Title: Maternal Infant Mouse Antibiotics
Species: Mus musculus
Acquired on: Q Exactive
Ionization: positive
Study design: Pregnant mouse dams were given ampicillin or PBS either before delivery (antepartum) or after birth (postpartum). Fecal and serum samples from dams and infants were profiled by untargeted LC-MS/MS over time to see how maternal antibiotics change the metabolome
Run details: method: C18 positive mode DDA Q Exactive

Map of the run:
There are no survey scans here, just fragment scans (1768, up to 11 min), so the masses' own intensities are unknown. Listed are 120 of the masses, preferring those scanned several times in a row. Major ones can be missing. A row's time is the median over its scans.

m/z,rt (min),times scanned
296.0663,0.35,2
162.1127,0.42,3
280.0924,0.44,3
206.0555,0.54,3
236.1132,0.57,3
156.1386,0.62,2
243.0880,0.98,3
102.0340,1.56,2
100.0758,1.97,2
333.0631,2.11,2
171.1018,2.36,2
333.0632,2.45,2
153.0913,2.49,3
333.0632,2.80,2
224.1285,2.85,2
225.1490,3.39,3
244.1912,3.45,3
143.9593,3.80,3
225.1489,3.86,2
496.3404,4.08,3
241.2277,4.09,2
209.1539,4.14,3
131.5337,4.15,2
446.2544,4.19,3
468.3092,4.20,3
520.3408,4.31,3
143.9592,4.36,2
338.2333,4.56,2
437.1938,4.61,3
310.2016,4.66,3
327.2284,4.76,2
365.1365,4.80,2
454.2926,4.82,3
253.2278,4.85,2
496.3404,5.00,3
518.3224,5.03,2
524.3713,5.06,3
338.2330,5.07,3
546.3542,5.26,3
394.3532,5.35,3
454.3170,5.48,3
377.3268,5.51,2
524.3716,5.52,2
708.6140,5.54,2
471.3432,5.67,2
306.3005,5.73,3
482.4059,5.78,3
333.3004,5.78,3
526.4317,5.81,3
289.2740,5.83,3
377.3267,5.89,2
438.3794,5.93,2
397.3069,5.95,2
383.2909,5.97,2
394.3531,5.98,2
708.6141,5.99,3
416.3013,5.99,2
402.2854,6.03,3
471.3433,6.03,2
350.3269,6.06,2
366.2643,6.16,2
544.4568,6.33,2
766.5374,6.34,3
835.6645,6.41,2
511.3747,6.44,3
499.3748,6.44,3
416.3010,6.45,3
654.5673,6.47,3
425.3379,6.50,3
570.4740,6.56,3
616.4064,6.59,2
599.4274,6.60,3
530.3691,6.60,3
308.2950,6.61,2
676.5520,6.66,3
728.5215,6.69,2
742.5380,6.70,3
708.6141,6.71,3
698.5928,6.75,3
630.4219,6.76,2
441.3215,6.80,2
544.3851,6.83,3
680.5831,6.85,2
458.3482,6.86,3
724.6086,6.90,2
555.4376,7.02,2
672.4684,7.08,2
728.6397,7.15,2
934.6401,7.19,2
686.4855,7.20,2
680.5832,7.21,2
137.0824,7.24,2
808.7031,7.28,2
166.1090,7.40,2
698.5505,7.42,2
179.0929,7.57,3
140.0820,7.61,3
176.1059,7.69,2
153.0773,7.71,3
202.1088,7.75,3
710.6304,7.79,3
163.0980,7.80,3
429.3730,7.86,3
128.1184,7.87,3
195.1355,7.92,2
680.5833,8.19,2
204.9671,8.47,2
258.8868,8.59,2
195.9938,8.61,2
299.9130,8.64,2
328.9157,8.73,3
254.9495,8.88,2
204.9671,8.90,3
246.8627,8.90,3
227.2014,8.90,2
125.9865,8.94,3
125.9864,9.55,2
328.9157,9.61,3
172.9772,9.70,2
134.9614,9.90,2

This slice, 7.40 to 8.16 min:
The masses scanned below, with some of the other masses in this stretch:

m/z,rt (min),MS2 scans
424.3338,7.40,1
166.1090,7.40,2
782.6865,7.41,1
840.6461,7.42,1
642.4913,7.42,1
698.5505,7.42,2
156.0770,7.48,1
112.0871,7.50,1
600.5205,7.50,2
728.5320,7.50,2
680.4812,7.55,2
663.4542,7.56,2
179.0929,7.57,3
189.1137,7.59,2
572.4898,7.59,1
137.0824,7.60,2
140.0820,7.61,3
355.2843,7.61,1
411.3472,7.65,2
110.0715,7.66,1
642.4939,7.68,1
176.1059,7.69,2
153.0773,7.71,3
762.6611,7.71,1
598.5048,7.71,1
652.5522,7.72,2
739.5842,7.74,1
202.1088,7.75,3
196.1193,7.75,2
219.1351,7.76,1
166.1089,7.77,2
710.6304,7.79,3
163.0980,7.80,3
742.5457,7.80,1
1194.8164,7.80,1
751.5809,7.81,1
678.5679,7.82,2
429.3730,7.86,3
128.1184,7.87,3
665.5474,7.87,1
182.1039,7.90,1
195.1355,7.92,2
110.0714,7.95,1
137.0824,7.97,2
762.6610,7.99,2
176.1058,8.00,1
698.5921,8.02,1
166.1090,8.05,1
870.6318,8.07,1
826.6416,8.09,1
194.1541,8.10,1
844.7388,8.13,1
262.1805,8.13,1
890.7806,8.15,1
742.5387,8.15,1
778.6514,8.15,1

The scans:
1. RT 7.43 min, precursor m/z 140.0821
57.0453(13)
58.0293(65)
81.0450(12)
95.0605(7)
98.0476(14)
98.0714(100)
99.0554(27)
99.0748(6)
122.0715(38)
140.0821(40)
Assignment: Ion formula C6H10N3O+; adduct and structure open. Confidence 0.99.
Peak formulas, by exact mass: m/z 57.0453 C2H5N2+ loss of C4H5NO; m/z 58.0293 C2H4NO+ loss of C4H6N2; m/z 81.0450 C4H5N2+ loss of C2H5NO; m/z 95.0605 C5H7N2+ loss of CH3NO; m/z 98.0714 C4H8N3+ loss of C2H2O; m/z 99.0554 C4H7N2O+ loss of C2H3N; m/z 122.0715 C6H8N3+ loss of H2O; m/z 140.0821 precursor

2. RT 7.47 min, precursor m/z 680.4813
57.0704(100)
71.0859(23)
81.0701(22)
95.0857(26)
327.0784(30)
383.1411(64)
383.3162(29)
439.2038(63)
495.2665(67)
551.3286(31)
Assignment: [M+NH4]+ of C42H63O4P; best candidate, uncertain: Tris(2,4-di-tert-butylphenyl)phosphate, CC(C)(C)c1ccc(OP(=O)(Oc2ccc(C(C)(C)C)cc2C(C)(C)C)Oc2ccc(C(C)(C)C)cc2C(C)(C)C)c(C(C)(C)C)c1. Confidence 0.59.
Peak formulas, by exact mass: m/z 57.0704 C4H9+; m/z 71.0859 C5H11+; m/z 81.0701 C6H9+; m/z 95.0857 C7H11+; m/z 327.0784 C18H16O4P+; m/z 383.1411 C22H24O4P+; m/z 439.2038 C26H32O4P+; m/z 495.2665 C30H40O4P+ loss of C12H27N; m/z 551.3286 C34H48O4P+ loss of C8H19N
Structure candidates for C42H63O4P [M+NH4]+, most likely first: 0.59 Tris(2,4-di-tert-butylphenyl)phosphate, CC(C)(C)c1ccc(OP(=O)(Oc2ccc(C(C)(C)C)cc2C(C)(C)C)Oc2ccc(C(C)(C)C)cc2C(C)(C)C)c(C(C)(C)C)c1; 0.06 tris(3,5-ditert-butylphenyl) phosphate, CC(C)(C)c1cc(OP(=O)(Oc2cc(C(C)(C)C)cc(C(C)(C)C)c2)Oc2cc(C(C)(C)C)cc(C(C)(C)C)c2)cc(C(C)(C)C)c1; 0.35 none of these

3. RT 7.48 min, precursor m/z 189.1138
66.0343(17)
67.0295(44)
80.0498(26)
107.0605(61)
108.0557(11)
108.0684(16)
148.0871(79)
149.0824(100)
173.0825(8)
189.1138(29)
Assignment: Ion formula C10H13N4+; adduct and structure open. A better scan would help confirm this. Confidence 0.95.
Peak formulas, by exact mass: m/z 66.0343 C4H4N+ loss of C6H9N3; m/z 67.0295 C3H3N2+ loss of C7H10N2; m/z 80.0498 C5H6N+ loss of C5H7N3; m/z 107.0605 C6H7N2+ loss of C4H6N2; m/z 108.0557 C5H6N3+ loss of C5H7N; m/z 108.0684 C6H8N2+•; m/z 148.0871 C8H10N3+ loss of C2H3N; m/z 149.0824 C7H9N4+ loss of C3H4; m/z 173.0825 C9H9N4+ loss of CH4; m/z 189.1138 precursor

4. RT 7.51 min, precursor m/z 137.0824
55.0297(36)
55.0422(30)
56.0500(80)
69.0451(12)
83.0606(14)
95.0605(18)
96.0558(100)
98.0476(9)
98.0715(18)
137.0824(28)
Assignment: Ion formula C6H9N4+; adduct and structure open. Confidence 0.99.
Peak formulas, by exact mass: m/z 55.0297 C2H3N2+ loss of C4H6N2; m/z 56.0500 C3H6N+ loss of C3H3N3; m/z 69.0451 C3H5N2+ loss of C3H4N2; m/z 83.0606 C4H7N2+ loss of C2H2N2; m/z 95.0605 C5H7N2+ loss of CH2N2; m/z 96.0558 C4H6N3+ loss of C2H3N; m/z 98.0715 C4H8N3+ loss of C2HN

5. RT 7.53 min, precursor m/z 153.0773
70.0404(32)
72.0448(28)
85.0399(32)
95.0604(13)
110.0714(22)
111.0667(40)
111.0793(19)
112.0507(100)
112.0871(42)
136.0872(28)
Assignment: Best ion formula, uncertain: C6H9N4O+. Confidence 0.85.
Peak formulas, by exact mass: m/z 72.0448 C3H6NO+ loss of C3H3N3; m/z 85.0399 C3H5N2O+ loss of C3H4N2; m/z 95.0604 C5H7N2+ loss of CH2N2O; m/z 110.0714 C5H8N3+ loss of HNCO; m/z 111.0667 C4H7N4+ loss of C2H2O; m/z 112.0507 C4H6N3O+ loss of C2H3N

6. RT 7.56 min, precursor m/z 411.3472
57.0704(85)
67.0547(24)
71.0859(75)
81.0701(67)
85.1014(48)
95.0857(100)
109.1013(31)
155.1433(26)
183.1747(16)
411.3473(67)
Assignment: Best ion formula, uncertain: C25H47O4+.
Peak formulas, by exact mass: m/z 57.0704 C4H9+; m/z 67.0547 C5H7+; m/z 71.0859 C5H11+; m/z 81.0701 C6H9+; m/z 85.1014 C6H13+; m/z 95.0857 C7H11+; m/z 109.1013 C8H13+; m/z 155.1433 C10H19O+; m/z 183.1747 C12H23O+; m/z 411.3473 precursor

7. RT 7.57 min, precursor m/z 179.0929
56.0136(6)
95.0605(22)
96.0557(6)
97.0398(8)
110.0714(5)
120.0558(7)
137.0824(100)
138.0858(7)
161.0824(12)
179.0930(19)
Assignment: Ion formula C8H11N4O+; adduct and structure open. Confidence 0.96.
Peak formulas, by exact mass: m/z 56.0136 C2H2NO+ loss of C6H9N3; m/z 95.0605 C5H7N2+ loss of C3H4N2O; m/z 96.0557 C4H6N3+ loss of C4H5NO; m/z 97.0398 C4H5N2O+ loss of C4H6N2; m/z 110.0714 C5H8N3+ loss of C3H3NO; m/z 120.0558 C6H6N3+ loss of C2H5NO; m/z 137.0824 C6H9N4+ loss of C2H2O; m/z 161.0824 C8H9N4+ loss of H2O; m/z 179.0930 precursor

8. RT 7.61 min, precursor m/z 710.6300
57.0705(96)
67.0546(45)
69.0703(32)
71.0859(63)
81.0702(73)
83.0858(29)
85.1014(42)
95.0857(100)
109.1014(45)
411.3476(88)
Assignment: Level 3: TG 40:1 | C43H80O6 | [M+NH4]+.
Peak formulas, by exact mass: m/z 57.0705 C4H9+; m/z 67.0546 C5H7+; m/z 69.0703 C5H9+; m/z 71.0859 C5H11+; m/z 81.0702 C6H9+; m/z 83.0858 C6H11+; m/z 85.1014 C6H13+; m/z 95.0857 C7H11+; m/z 109.1014 C8H13+; m/z 411.3476 C25H47O4+

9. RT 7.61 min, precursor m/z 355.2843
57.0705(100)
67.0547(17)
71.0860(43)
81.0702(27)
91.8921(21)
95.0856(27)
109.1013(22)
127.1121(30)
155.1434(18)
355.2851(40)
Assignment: Ion formula C21H39O4+; adduct and structure open. Possibly formed in the source. Confidence 1.00.
Peak formulas, by exact mass: m/z 57.0705 C4H9+; m/z 67.0547 C5H7+; m/z 71.0860 C5H11+; m/z 81.0702 C6H9+; m/z 95.0856 C7H11+; m/z 109.1013 C8H13+; m/z 127.1121 C8H15O+; m/z 155.1434 C10H19O+; m/z 355.2851 precursor

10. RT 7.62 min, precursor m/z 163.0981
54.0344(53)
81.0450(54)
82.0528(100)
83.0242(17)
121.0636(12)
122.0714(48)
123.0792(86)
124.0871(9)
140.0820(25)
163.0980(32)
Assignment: Ion formula C8H11N4+; adduct and structure open. Confidence 1.00.
Peak formulas, by exact mass: m/z 54.0344 C3H4N+ loss of C5H7N3; m/z 81.0450 C4H5N2+ loss of C4H6N2; m/z 121.0636 C6H7N3+•; m/z 122.0714 C6H8N3+ loss of C2H3N; m/z 123.0792 C6H9N3+•; m/z 124.0871 C6H10N3+ loss of C2HN; m/z 163.0980 precursor

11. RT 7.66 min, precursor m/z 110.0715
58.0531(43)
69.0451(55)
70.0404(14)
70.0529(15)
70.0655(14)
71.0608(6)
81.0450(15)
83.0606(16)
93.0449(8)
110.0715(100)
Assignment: Ion formula C5H8N3+; adduct and structure open. Confidence 1.00.
Peak formulas, by exact mass: m/z 69.0451 C3H5N2+ loss of C2H3N; m/z 70.0655 C4H8N+ loss of CN2; m/z 71.0608 C3H7N2+ loss of C2HN; m/z 81.0450 C4H5N2+ loss of CH3N; m/z 83.0606 C4H7N2+ loss of HCN; m/z 93.0449 C5H5N2+ loss of NH3; m/z 110.0715 precursor

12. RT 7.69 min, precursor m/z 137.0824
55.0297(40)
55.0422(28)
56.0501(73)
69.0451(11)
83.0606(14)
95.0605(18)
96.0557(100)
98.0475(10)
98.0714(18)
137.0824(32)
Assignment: Ion formula C6H9N4+; adduct and structure open. Confidence 0.99.
Peak formulas, by exact mass: m/z 55.0297 C2H3N2+ loss of C4H6N2; m/z 56.0501 C3H6N+ loss of C3H3N3; m/z 69.0451 C3H5N2+ loss of C3H4N2; m/z 83.0606 C4H7N2+ loss of C2H2N2; m/z 95.0605 C5H7N2+ loss of CH2N2; m/z 96.0557 C4H6N3+ loss of C2H3N; m/z 98.0714 C4H8N3+ loss of C2HN

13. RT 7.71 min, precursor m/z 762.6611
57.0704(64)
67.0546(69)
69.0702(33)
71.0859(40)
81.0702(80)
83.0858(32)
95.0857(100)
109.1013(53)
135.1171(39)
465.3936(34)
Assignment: C47H88NO6+; most likely C47H84O6 as [M+NH4]+. No structure assigned. Confidence 0.95.
Peak formulas, by exact mass: m/z 57.0704 C4H9+; m/z 67.0546 C5H7+; m/z 69.0702 C5H9+; m/z 71.0859 C5H11+; m/z 81.0702 C6H9+; m/z 83.0858 C6H11+; m/z 95.0857 C7H11+; m/z 109.1013 C8H13+; m/z 135.1171 C10H15+; m/z 465.3936 C29H53O4+

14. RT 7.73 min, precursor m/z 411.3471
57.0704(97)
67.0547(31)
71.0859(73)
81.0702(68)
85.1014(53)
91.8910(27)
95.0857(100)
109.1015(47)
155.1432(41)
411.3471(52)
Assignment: Ion formula C25H47O4+; adduct and structure open. Confidence 1.00. Class: Glycerolipids. Possibly formed in the source.
Peak formulas, by exact mass: m/z 57.0704 C4H9+; m/z 67.0547 C5H7+; m/z 71.0859 C5H11+; m/z 81.0702 C6H9+; m/z 85.1014 C6H13+; m/z 95.0857 C7H11+; m/z 109.1015 C8H13+; m/z 155.1432 C10H19O+; m/z 411.3471 precursor

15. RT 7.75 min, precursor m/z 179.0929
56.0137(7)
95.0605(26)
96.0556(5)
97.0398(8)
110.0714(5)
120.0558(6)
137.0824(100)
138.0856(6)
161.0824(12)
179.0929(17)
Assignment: Ion formula C8H11N4O+; adduct and structure open. Confidence 1.00.
Peak formulas, by exact mass: m/z 56.0137 C2H2NO+ loss of C6H9N3; m/z 95.0605 C5H7N2+ loss of C3H4N2O; m/z 96.0556 C4H6N3+ loss of C4H5NO; m/z 97.0398 C4H5N2O+ loss of C4H6N2; m/z 110.0714 C5H8N3+ loss of C3H3NO; m/z 120.0558 C6H6N3+ loss of C2H5NO; m/z 137.0824 C6H9N4+ loss of C2H2O; m/z 161.0824 C8H9N4+ loss of H2O; m/z 179.0929 precursor

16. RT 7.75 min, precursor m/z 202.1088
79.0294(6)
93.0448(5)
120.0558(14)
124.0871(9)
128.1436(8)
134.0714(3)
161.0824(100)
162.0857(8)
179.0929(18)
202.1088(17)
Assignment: Ion formula C10H12N5+; adduct and structure open. Confidence 0.99.
Peak formulas, by exact mass: m/z 79.0294 C4H3N2+ loss of C6H9N3; m/z 93.0448 C5H5N2+ loss of C5H7N3; m/z 120.0558 C6H6N3+ loss of C4H6N2; m/z 124.0871 C6H10N3+ loss of C4H2N2; m/z 161.0824 C8H9N4+ loss of C2H3N; m/z 202.1088 precursor

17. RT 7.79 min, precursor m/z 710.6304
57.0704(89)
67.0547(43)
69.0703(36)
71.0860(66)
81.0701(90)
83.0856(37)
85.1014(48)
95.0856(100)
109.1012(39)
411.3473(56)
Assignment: Level 3: TG 40:1 | C43H80O6 | [M+NH4]+.
Peak formulas, by exact mass: m/z 57.0704 C4H9+; m/z 67.0547 C5H7+; m/z 69.0703 C5H9+; m/z 71.0860 C5H11+; m/z 81.0701 C6H9+; m/z 83.0856 C6H11+; m/z 85.1014 C6H13+; m/z 95.0856 C7H11+; m/z 109.1012 C8H13+; m/z 411.3473 C25H47O4+

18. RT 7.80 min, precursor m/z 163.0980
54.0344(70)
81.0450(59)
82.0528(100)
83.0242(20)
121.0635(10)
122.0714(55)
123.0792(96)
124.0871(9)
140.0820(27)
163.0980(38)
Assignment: Ion formula C8H11N4+; adduct and structure open. Confidence 1.00.
Peak formulas, by exact mass: m/z 54.0344 C3H4N+ loss of C5H7N3; m/z 81.0450 C4H5N2+ loss of C4H6N2; m/z 121.0635 C6H7N3+•; m/z 122.0714 C6H8N3+ loss of C2H3N; m/z 123.0792 C6H9N3+•; m/z 124.0871 C6H10N3+ loss of C2HN; m/z 163.0980 precursor

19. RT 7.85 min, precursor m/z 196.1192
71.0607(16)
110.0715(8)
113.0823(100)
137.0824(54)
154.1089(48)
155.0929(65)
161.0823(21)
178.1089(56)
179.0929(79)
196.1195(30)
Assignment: Ion formula C8H14N5O+; adduct and structure open. Confidence 0.99.
Peak formulas, by exact mass: m/z 71.0607 C3H7N2+ loss of C5H7N3O; m/z 110.0715 C5H8N3+ loss of C3H6N2O; m/z 113.0823 C4H9N4+ loss of C4H5NO; m/z 137.0824 C6H9N4+ loss of C2H5NO; m/z 154.1089 C6H12N5+ loss of C2H2O; m/z 155.0929 C6H11N4O+ loss of C2H3N; m/z 161.0823 C8H9N4+ loss of H2O + NH3; m/z 178.1089 C8H12N5+ loss of H2O; m/z 179.0929 C8H11N4O+ loss of NH3; m/z 196.1195 precursor

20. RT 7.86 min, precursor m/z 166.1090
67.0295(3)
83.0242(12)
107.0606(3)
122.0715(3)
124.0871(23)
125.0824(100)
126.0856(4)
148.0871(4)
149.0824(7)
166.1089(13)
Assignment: Ion formula C7H12N5+; adduct and structure open. Confidence 1.00.
Peak formulas, by exact mass: m/z 124.0871 C6H10N3+ loss of CH2N2; m/z 125.0824 C5H9N4+ loss of C2H3N; m/z 149.0824 C7H9N4+ loss of NH3; m/z 166.1089 precursor

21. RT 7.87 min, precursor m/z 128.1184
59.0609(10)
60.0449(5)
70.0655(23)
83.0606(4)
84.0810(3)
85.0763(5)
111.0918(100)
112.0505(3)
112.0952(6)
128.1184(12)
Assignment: Ion formula C6H14N3+; adduct and structure open. Confidence 1.00.
Peak formulas, by exact mass: m/z 59.0609 C2H7N2+ loss of C4H7N; m/z 70.0655 C4H8N+ loss of C2H6N2; m/z 85.0763 C4H9N2+ loss of C2H5N; m/z 111.0918 C6H11N2+ loss of NH3; m/z 128.1184 precursor
Structure candidates for C6H13N3 [M+H]+, most likely first: 0.10 2-(2-methyl-4,5-dihydroimidazol-1-yl)ethanamine, CC1=NCCN1CCN; 0.90 none of these

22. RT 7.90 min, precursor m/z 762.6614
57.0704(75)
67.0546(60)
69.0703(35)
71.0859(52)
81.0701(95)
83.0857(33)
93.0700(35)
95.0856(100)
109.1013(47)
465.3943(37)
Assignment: C47H88NO6+; most likely C47H84O6 as [M+NH4]+. No structure assigned. Confidence 0.94.
Peak formulas, by exact mass: m/z 57.0704 C4H9+; m/z 67.0546 C5H7+; m/z 69.0703 C5H9+; m/z 71.0859 C5H11+; m/z 81.0701 C6H9+; m/z 83.0857 C6H11+; m/z 93.0700 C7H9+; m/z 95.0856 C7H11+; m/z 109.1013 C8H13+; m/z 465.3943 C29H53O4+

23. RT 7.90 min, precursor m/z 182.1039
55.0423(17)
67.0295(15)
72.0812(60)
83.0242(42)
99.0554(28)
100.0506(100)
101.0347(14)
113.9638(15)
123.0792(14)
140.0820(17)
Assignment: C7H12N5O+; most likely C7H11N5O as [M+H]+. No structure assigned. Confidence 0.81.
Peak formulas, by exact mass: m/z 67.0295 C3H3N2+ loss of C4H9N3O; m/z 72.0812 C4H10N+ loss of C3H2N4O; m/z 83.0242 C3H3N2O+ loss of C4H9N3; m/z 99.0554 C4H7N2O+ loss of C3H5N3; m/z 100.0506 C3H6N3O+ loss of C4H6N2; m/z 123.0792 C6H9N3+•; m/z 140.0820 C6H10N3O+ loss of CH2N2

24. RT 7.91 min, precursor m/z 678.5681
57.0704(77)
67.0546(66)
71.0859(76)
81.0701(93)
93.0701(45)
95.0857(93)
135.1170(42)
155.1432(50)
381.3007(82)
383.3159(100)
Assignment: Lipid: TG 38:3 (C41H72O6, [M+NH4]+).
Peak formulas, by exact mass: m/z 57.0704 C4H9+; m/z 67.0546 C5H7+; m/z 71.0859 C5H11+; m/z 81.0701 C6H9+; m/z 93.0701 C7H9+; m/z 95.0857 C7H11+; m/z 135.1170 C10H15+; m/z 155.1432 C10H19O+; m/z 381.3007 C23H41O4+; m/z 383.3159 C23H43O4+

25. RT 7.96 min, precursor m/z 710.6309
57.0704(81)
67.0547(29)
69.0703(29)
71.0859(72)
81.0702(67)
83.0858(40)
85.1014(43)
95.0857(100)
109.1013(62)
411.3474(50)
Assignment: Level 3: TG 40:1 | C43H80O6 | [M+NH4]+.
Peak formulas, by exact mass: m/z 57.0704 C4H9+; m/z 67.0547 C5H7+; m/z 69.0703 C5H9+; m/z 71.0859 C5H11+; m/z 81.0702 C6H9+; m/z 83.0858 C6H11+; m/z 85.1014 C6H13+; m/z 95.0857 C7H11+; m/z 109.1013 C8H13+; m/z 411.3474 C25H47O4+

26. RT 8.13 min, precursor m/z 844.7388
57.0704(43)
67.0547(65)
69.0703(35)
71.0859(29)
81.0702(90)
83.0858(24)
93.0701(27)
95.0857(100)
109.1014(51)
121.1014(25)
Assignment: Level 3: TG 50:4 | C53H94O6 | [M+NH4]+.
Peak formulas, by exact mass: m/z 57.0704 C4H9+; m/z 67.0547 C5H7+; m/z 69.0703 C5H9+; m/z 71.0859 C5H11+; m/z 81.0702 C6H9+; m/z 83.0858 C6H11+; m/z 93.0701 C7H9+; m/z 95.0857 C7H11+; m/z 109.1014 C8H13+; m/z 121.1014 C9H13+

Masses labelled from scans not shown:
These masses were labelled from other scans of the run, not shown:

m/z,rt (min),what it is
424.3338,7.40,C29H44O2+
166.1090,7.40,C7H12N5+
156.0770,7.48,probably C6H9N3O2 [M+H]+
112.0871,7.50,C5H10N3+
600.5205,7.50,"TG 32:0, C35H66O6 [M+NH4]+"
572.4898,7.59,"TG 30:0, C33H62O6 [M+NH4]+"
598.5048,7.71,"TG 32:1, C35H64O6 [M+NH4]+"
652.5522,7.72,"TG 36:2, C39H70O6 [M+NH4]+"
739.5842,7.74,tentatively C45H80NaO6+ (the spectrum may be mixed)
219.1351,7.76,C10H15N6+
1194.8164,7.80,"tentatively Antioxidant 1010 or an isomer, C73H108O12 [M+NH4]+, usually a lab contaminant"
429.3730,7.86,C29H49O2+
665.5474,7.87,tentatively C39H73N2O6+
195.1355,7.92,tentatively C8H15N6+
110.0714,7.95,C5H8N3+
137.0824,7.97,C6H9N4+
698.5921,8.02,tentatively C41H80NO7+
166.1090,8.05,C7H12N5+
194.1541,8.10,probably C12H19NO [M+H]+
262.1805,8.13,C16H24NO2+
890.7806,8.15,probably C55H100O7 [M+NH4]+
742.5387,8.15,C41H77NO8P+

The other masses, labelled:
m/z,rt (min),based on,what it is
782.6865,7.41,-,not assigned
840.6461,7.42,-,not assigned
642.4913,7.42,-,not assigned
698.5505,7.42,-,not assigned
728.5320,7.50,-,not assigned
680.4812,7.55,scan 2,"tentatively Tris(2,4-di-tert-butylphenyl)phosphate, C42H63O4P [M+NH4]+, usually a lab contaminant"
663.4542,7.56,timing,"probably [M+H]+ of the molecule that gives 680.4812 (tentatively Tris(2,4-di-tert-butylphenyl)phosphate), usually a lab contaminant"
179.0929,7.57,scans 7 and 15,C8H11N4O+
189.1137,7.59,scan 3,probably C10H13N4+
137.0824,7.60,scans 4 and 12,C6H9N4+
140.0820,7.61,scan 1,C6H10N3O+
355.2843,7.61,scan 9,C21H39O4+
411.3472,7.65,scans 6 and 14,tentatively C25H47O4+
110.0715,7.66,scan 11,C5H8N3+
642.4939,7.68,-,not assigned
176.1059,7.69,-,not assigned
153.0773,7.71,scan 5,tentatively C6H9N4O+
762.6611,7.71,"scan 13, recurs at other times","probably C47H84O6 [M+NH4]+ (perhaps background, or a peak's tail)"
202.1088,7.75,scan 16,C10H12N5+
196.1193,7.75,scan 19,C8H14N5O+
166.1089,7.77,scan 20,C7H12N5+
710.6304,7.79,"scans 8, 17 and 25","TG 40:1, C43H80O6 [M+NH4]+"
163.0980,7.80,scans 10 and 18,C8H11N4+
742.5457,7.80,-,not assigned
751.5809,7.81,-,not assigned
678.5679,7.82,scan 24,"TG 38:3, C41H72O6 [M+NH4]+"
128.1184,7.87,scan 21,C6H14N3+
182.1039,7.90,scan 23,probably C7H11N5O [M+H]+
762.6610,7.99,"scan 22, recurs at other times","probably C47H84O6 [M+NH4]+ (perhaps background, or a peak's tail)"
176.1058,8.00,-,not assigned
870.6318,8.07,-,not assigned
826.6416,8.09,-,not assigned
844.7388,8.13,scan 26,"TG 50:4, C53H94O6 [M+NH4]+"
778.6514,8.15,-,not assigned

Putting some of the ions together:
- At 7.55 min, 2 masses probably come from one molecule, tentatively Tris(2,4-di-tert-butylphenyl)phosphate (C42H63O4P), usually a lab contaminant: 680.4812 [M+NH4]+ and 663.4542 [M+H]+.